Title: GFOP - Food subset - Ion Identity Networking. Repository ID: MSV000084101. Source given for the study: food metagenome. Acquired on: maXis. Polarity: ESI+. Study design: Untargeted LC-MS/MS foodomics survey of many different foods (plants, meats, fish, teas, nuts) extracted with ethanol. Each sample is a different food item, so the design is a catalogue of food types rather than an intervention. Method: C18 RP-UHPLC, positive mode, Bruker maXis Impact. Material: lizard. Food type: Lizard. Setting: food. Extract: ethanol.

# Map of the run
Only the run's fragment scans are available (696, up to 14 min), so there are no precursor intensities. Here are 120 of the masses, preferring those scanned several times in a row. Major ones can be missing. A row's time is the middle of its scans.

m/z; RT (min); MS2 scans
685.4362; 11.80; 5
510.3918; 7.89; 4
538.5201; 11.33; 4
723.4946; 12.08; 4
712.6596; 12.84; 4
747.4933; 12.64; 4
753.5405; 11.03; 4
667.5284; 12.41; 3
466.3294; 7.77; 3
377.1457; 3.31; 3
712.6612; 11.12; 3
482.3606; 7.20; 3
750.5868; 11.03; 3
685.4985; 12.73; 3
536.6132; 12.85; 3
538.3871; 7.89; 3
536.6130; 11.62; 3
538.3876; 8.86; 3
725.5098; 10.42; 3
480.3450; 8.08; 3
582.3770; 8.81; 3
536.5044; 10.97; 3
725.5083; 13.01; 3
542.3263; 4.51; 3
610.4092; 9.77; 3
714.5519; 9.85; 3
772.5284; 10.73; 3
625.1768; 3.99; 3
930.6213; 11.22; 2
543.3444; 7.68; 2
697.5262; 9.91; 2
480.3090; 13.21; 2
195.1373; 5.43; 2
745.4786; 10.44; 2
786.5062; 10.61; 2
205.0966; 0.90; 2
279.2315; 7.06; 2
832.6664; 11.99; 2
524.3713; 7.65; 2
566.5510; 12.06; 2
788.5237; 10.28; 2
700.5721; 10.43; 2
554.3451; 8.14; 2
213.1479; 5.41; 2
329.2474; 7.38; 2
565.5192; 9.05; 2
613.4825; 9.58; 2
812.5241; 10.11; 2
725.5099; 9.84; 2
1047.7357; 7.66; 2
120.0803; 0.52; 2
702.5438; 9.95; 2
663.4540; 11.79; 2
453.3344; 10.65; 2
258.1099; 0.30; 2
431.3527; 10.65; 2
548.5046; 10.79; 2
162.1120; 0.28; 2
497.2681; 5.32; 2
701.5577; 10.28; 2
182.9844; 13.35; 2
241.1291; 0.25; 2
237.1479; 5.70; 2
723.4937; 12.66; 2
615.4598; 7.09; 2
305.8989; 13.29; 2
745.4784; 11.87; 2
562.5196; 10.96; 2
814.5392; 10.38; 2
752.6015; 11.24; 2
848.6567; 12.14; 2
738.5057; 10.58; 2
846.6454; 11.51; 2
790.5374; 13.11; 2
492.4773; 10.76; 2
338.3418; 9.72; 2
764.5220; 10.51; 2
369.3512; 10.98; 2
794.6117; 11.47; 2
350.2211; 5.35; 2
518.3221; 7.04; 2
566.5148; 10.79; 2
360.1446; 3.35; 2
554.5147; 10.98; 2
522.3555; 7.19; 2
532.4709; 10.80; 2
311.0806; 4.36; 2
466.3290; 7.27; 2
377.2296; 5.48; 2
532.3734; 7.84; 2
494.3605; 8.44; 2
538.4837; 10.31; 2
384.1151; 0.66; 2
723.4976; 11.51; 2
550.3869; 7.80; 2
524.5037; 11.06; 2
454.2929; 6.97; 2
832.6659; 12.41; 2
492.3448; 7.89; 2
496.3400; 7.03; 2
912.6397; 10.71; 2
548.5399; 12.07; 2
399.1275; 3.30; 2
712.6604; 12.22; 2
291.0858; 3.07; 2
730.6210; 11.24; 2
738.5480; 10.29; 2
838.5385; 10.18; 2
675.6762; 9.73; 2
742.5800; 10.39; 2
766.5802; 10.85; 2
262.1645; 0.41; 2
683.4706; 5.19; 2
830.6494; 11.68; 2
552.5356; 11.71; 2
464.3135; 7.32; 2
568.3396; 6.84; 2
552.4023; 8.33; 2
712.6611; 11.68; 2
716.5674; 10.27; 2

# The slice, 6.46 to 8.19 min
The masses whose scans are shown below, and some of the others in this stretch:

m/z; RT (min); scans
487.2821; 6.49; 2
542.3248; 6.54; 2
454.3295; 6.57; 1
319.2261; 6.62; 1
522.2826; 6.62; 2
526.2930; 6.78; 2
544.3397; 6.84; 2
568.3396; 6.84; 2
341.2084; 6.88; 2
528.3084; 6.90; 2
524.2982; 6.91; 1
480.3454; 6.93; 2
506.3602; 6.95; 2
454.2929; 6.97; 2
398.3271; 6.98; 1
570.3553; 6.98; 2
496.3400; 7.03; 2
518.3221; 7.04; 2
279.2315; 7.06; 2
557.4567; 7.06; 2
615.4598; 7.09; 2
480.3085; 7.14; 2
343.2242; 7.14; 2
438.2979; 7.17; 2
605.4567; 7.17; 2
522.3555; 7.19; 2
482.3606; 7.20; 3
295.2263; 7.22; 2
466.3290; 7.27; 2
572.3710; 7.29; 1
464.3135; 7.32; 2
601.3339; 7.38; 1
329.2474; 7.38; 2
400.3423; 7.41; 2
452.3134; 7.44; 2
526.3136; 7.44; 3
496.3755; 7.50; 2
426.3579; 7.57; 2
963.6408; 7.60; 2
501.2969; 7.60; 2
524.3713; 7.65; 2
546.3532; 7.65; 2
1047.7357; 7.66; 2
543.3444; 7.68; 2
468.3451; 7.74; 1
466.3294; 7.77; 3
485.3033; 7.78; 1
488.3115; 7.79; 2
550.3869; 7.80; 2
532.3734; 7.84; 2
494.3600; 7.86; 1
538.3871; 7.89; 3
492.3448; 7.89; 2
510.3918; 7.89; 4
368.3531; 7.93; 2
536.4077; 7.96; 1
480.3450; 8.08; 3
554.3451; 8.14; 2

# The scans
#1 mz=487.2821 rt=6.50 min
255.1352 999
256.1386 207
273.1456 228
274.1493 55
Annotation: Ion formula probably C30H40NaO4+. (p = 0.85).
Assigned peaks: 273.1456 C15H22NaO3+; 255.1352 C15H20NaO2+

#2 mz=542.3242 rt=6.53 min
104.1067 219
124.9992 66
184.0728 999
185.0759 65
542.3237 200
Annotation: lysophosphatidylcholine; LPC 20:5; C28H48NO7P; [M+H]+.
Assigned peaks: 542.3237 C28H49NO7P+ precursor; 184.0728 C5H15NO4P+; 124.9992 C2H6O4P+; 104.1067 C5H14NO+

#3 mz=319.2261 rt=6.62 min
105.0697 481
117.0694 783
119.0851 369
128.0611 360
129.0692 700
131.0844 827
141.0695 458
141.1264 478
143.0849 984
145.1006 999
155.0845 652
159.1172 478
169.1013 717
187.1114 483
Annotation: Ion formula C20H31O3+; adduct and structure open. (p = 1.00).
Assigned peaks: 187.1114 C13H15O+; 169.1013 C13H13+; 159.1172 C12H15+; 155.0845 C12H11+; 145.1006 C11H13+; 143.0849 C11H11+; 141.1264 C9H17O+; 141.0695 C11H9+; 131.0844 C10H11+; 129.0692 C10H9+; 128.0611 C10H8+•; 119.0851 C9H11+; 117.0694 C9H9+; 105.0697 C8H9+

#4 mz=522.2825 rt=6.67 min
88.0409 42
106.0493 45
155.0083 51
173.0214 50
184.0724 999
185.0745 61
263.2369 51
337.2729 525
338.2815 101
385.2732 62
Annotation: A weak lead: LPS 18:2, C24H44NO9P, [M+H]+. (p = 0.65).
Assigned peaks: 338.2815 C17H41NO3P+; 337.2729 C21H37O3+; 263.2369 C18H31O+; 184.0724 C5H15NO4P+; 106.0493 C3H8NO3+

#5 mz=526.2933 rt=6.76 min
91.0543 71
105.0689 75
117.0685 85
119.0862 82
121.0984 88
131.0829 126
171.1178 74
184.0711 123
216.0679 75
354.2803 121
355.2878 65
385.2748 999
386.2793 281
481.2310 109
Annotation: Ion formula C27H45NO7P+; adduct and structure open. This scan alone may not settle the call.

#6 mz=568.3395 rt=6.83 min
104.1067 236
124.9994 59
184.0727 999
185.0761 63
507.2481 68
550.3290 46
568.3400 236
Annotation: LPC 22:6, C30H50NO7P, [M+H]+; lysophosphatidylcholine by its class-specific fragments.
Assigned peaks: 568.3400 C30H51NO7P+ precursor; 550.3290 C30H49NO6P+ (H2O lost); 184.0727 C5H15NO4P+; 124.9994 C2H6O4P+; 104.1067 C5H14NO+

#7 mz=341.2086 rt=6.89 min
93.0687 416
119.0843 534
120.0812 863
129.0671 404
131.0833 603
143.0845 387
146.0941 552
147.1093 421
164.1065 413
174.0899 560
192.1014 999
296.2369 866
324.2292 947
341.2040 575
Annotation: Small ions: 164.1065 C10H14NO+, 143.0845 C11H11+.

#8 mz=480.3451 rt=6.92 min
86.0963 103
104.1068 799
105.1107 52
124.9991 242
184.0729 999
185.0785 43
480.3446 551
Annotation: Ion formula C24H51NO6P+; adduct and structure open. (p = 1.00). Likely class: Glycerophospholipids.
Assigned peaks: 480.3446 C24H51NO6P+ precursor; 184.0729 C5H15NO4P+; 124.9991 C2H6O4P+; 104.1068 C5H14NO+; 86.0963 C5H12N+

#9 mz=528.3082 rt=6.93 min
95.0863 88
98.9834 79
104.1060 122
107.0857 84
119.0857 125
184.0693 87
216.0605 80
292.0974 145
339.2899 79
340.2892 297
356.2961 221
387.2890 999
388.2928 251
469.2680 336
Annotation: Ion formula C27H47NO7P+; adduct and structure open. (p = 1.00). Likely class: Glycerophospholipids.
Assigned peaks: 469.2680 C25H42O6P+ (C2H5NO lost); 387.2890 C25H39O3+; 339.2899 C21H39O3+; 119.0857 C9H11+; 107.0857 C8H11+; 104.1060 C5H14NO+; 98.9834 H4O4P+

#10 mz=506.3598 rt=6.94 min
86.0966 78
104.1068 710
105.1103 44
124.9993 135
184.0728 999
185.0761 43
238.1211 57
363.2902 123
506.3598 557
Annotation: Lipid LPC O-18:2 (C26H52NO6P, [M+H]+); chains and positions are not fixed. (p = 0.93).
Assigned peaks: 506.3598 C26H53NO6P+ precursor; 184.0728 C5H15NO4P+; 124.9993 C2H6O4P+; 104.1068 C5H14NO+; 86.0966 C5H12N+

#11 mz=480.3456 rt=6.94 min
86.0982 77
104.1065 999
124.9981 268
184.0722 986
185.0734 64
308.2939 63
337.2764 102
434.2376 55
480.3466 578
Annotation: Small ions: 104.1065 C5H14NO+. Commonly read as 104.1065 (choline), though other structures fit. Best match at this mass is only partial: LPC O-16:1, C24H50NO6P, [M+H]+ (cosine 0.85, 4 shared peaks).

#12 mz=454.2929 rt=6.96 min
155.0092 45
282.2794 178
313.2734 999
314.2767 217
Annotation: lysophosphatidylethanolamine; LPE 16:0; C21H44NO7P; [M+H]+.
Assigned peaks: 313.2734 C19H37O3+; 282.2794 C18H36NO+; 155.0092 C3H8O5P+

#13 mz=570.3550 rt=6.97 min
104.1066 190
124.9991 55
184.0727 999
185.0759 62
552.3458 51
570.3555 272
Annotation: LPC 22:5, C30H52NO7P, [M+H]+; lysophosphatidylcholine by its class-specific fragments.
Assigned peaks: 570.3555 C30H53NO7P+ precursor; 184.0727 C5H15NO4P+; 124.9991 C2H6O4P+; 104.1066 C5H14NO+

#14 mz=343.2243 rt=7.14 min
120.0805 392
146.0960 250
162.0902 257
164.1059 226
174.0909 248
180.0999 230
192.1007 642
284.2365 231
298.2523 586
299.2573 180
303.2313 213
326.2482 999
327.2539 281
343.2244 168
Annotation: Small ions: 120.0805 C8H10N+. Commonly read as 120.0805 (phenylalanine immonium), though other structures fit.

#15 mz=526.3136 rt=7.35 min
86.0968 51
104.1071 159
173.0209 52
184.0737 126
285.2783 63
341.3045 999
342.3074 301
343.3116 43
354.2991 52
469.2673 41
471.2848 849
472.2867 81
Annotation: Ion C24H49NO9P+, likely [M+H]+ of C24H48NO9P; structure open. (p = 0.96). Likely class: Glycerophospholipids.
Assigned peaks: 354.2991 C21H40NO3+; 341.3045 C21H41O3+; 285.2783 C18H37O2+; 184.0737 C5H15NO4P+; 173.0209 C3H10O6P+; 104.1071 C5H14NO+; 86.0968 C5H12N+

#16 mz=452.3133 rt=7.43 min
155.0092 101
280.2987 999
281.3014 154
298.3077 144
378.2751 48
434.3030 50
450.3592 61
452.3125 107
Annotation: A weak lead: LPE O-17:1, C22H46NO6P, [M+H]+. (p = 0.63).
Assigned peaks: 452.3125 C22H47NO6P+ precursor; 434.3030 C22H45NO5P+ (H2O lost); 378.2751 C19H41NO4P+ (C3H6O2 lost); 280.2987 C19H38N+; 155.0092 C3H8O5P+

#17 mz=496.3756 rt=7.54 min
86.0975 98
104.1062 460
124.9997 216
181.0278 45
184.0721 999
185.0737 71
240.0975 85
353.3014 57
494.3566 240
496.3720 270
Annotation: Probably LPC O-17:0, C25H54NO6P, as [M+H]+. (p = 0.76).
Assigned peaks: 496.3720 C25H55NO6P+ precursor; 184.0721 C5H15NO4P+; 124.9997 C2H6O4P+; 104.1062 C5H14NO+

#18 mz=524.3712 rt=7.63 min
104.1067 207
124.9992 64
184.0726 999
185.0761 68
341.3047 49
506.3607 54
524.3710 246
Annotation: [M+H]+ of LPC 18:0, C26H54NO7P (rule-based lipid annotation).
Assigned peaks: 524.3710 C26H55NO7P+ precursor; 506.3607 C26H53NO6P+ (H2O lost); 341.3047 C21H41O3+; 184.0726 C5H15NO4P+; 124.9992 C2H6O4P+; 104.1067 C5H14NO+

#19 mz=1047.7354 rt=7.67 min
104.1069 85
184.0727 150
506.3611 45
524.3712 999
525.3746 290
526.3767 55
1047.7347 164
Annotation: Comes out with scan 18, and together they fit one molecule, C26H54NO7P, as [M+H]+ there and [2M+H]+ here. The ion is then C52H109N2O14P2+.

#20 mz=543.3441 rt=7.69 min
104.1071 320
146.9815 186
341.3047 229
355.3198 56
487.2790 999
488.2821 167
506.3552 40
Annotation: Losses from the precursor: C4H8 to 487.2790. Small ions: 104.1071 C5H14NO+. Commonly read as 104.1071 (choline), though other structures fit.

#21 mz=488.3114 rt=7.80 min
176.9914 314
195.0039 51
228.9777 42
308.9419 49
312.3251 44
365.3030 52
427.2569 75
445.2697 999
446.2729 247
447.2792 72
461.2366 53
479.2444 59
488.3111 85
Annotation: Ion formula C23H48NNaO6P+; adduct and structure open.

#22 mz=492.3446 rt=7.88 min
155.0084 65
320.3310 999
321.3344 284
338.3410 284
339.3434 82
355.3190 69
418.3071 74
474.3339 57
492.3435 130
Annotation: Probably LPE O-20:2, C25H50NO6P, as [M+H]+. (p = 0.88).
Assigned peaks: 492.3435 C25H51NO6P+ precursor; 474.3339 C25H49NO5P+ (H2O lost); 418.3071 C22H45NO4P+ (C3H6O2 lost); 355.3190 C22H43O3+; 338.3410 C22H44NO+; 320.3310 C22H42N+

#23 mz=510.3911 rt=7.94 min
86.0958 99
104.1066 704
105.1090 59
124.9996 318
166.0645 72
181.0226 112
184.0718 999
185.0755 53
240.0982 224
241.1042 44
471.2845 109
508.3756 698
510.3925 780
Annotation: Ion C26H57NO6P+, likely [M+H]+ of C26H56NO6P; structure open. (p = 0.98). Likely class: Glycerophospholipids.
Assigned peaks: 510.3925 C26H57NO6P+ precursor; 240.0982 C8H19NO5P+; 184.0718 C5H15NO4P+; 124.9996 C2H6O4P+; 104.1066 C5H14NO+; 86.0958 C5H12N+

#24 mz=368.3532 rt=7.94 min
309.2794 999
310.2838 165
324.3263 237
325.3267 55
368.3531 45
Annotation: Ion formula probably C23H46NO2+. This scan alone may not settle the call.

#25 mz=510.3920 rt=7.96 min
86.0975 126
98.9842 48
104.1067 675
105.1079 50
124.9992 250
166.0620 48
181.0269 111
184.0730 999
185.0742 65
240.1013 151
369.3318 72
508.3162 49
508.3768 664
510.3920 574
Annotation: Ion C26H57NO6P+, likely [M+H]+ of C26H56NO6P; structure open. (p = 0.98). Likely class: Glycerophospholipids.
Assigned peaks: 510.3920 C26H57NO6P+ precursor; 184.0730 C5H15NO4P+; 166.0620 C5H13NO3P+; 124.9992 C2H6O4P+; 104.1067 C5H14NO+; 98.9842 H4O4P+

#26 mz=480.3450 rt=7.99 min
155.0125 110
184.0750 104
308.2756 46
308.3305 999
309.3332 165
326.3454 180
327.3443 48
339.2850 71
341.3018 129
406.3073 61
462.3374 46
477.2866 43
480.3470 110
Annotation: Probably LPE O-19:1, C24H50NO6P, as [M+H]+. This scan alone may not settle the call. (p = 0.76).
Assigned peaks: 480.3470 C24H51NO6P+ precursor; 406.3073 C21H45NO4P+ (C3H6O2 lost); 308.3305 C21H42N+

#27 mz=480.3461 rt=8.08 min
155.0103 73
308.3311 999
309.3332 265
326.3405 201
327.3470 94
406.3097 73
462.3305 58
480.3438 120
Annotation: Ion C24H51NO6P+, likely [M+H]+ of C24H50NO6P; structure open. (p = 0.97). Likely class: Glycerophospholipids.
Ranked candidates: CCCCCCCCCCCCCCC=CC(C[N+](C)(C)C)OP(=O)(O)OCC(O)CO as [M+H]+ 0.05; CCCCCCCCC=CCCCCCCCCCNCCOP(=O)(O)OCC(O)CO as [M+H]+ (in silico) 0.05; none of these 0.90
Assigned peaks: 480.3438 C24H51NO6P+ precursor; 326.3405 C21H44NO+; 308.3311 C21H42N+; 155.0103 C3H8O5P+

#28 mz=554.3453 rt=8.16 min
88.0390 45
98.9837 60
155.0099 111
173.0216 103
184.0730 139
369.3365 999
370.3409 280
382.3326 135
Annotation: Probably LPS 20:0, C26H52NO9P, as [M+H]+. (p = 0.78).
Assigned peaks: 369.3365 C23H45O3+; 184.0730 C5H15NO4P+; 155.0099 C3H8O5P+; 98.9837 H4O4P+; 88.0390 C3H6NO2+

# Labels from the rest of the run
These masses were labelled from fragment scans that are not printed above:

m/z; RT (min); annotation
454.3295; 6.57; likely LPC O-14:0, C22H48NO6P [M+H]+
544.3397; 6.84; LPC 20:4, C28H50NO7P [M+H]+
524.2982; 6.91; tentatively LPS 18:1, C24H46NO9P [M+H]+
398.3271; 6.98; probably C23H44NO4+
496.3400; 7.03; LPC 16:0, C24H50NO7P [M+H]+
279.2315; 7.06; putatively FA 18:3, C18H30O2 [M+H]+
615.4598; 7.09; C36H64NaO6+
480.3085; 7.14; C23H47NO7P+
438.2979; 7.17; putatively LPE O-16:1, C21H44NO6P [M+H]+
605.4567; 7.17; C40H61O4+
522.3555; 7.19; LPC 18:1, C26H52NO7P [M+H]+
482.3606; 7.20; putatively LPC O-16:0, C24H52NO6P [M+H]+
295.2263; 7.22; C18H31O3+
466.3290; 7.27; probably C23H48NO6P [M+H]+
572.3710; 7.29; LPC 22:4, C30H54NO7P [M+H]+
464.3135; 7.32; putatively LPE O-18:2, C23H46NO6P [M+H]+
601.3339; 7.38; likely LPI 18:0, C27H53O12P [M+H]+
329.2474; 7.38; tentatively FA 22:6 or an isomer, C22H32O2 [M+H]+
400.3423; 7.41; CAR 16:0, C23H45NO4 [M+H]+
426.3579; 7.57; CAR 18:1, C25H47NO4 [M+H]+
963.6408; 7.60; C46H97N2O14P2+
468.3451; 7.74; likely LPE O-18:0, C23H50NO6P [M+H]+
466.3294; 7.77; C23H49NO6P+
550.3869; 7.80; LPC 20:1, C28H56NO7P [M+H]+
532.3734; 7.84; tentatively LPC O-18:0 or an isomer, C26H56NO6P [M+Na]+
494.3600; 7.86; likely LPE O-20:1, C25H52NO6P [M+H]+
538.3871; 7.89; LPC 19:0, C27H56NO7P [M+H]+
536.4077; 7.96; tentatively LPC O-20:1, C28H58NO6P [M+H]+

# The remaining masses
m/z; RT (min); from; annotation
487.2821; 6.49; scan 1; tentatively C30H40NaO4+
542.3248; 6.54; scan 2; LPC 20:5, C28H48NO7P [M+H]+
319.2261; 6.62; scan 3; C20H31O3+
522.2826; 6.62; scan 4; tentatively LPS 18:2, C24H44NO9P [M+H]+
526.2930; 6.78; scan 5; probably C27H45NO7P+
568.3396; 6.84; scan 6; LPC 22:6, C30H50NO7P [M+H]+
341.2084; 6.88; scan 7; unknown
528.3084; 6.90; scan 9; C27H47NO7P+
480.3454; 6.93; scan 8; C24H51NO6P+
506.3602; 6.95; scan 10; LPC O-18:2, C26H52NO6P [M+H]+
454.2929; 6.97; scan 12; LPE 16:0, C21H44NO7P [M+H]+
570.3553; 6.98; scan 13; LPC 22:5, C30H52NO7P [M+H]+
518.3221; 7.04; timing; probably [M+Na]+ of the molecule that gives 496.3400 (LPC 16:0)
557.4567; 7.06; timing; probably [2M+H]+ of the molecule that gives 279.2315 (putatively FA 18:3)
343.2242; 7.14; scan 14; unknown
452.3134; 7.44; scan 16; tentatively LPE O-17:1, C22H46NO6P [M+H]+
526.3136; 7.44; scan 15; probably C24H48NO9P [M+H]+
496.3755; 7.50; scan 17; likely LPC O-17:0, C25H54NO6P [M+H]+
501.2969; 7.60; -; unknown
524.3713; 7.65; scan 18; LPC 18:0, C26H54NO7P [M+H]+
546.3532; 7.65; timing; probably [M+Na]+ of the molecule that gives 524.3713 (LPC 18:0)
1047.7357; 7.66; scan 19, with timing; probably [2M+H]+ of the molecule that gives 524.3713 (LPC 18:0)
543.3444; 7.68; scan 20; unknown
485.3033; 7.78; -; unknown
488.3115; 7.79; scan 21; probably C23H48NNaO6P+
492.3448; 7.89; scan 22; likely LPE O-20:2, C25H50NO6P [M+H]+
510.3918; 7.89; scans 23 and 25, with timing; probably [M+H]+ of the molecule that gives 532.3734 (tentatively LPC O-18:0 or an isomer)
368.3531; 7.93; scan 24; tentatively C23H46NO2+
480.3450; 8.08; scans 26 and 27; likely LPE O-19:1, C24H50NO6P [M+H]+
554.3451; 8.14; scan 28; likely LPS 20:0, C26H52NO9P [M+H]+

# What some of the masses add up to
- At 7.03 min, 2 masses probably come from one molecule, LPC 16:0 (C24H50NO7P): 496.3400 [M+H]+ and 518.3221 [M+Na]+.
- At 7.06 min, 2 masses probably come from one molecule, putatively FA 18:3 (C18H30O2): 279.2315 [M+H]+ and 557.4567 [2M+H]+.
- At 7.65 min, 3 masses probably come from one molecule, LPC 18:0 (C26H54NO7P): 524.3713 [M+H]+, 546.3532 [M+Na]+ and 1047.7357 [2M+H]+.
- At 7.84 min, 2 masses probably come from one molecule, tentatively LPC O-18:0 or an isomer (C26H56NO6P): 532.3734 [M+Na]+ and 510.3918 [M+H]+.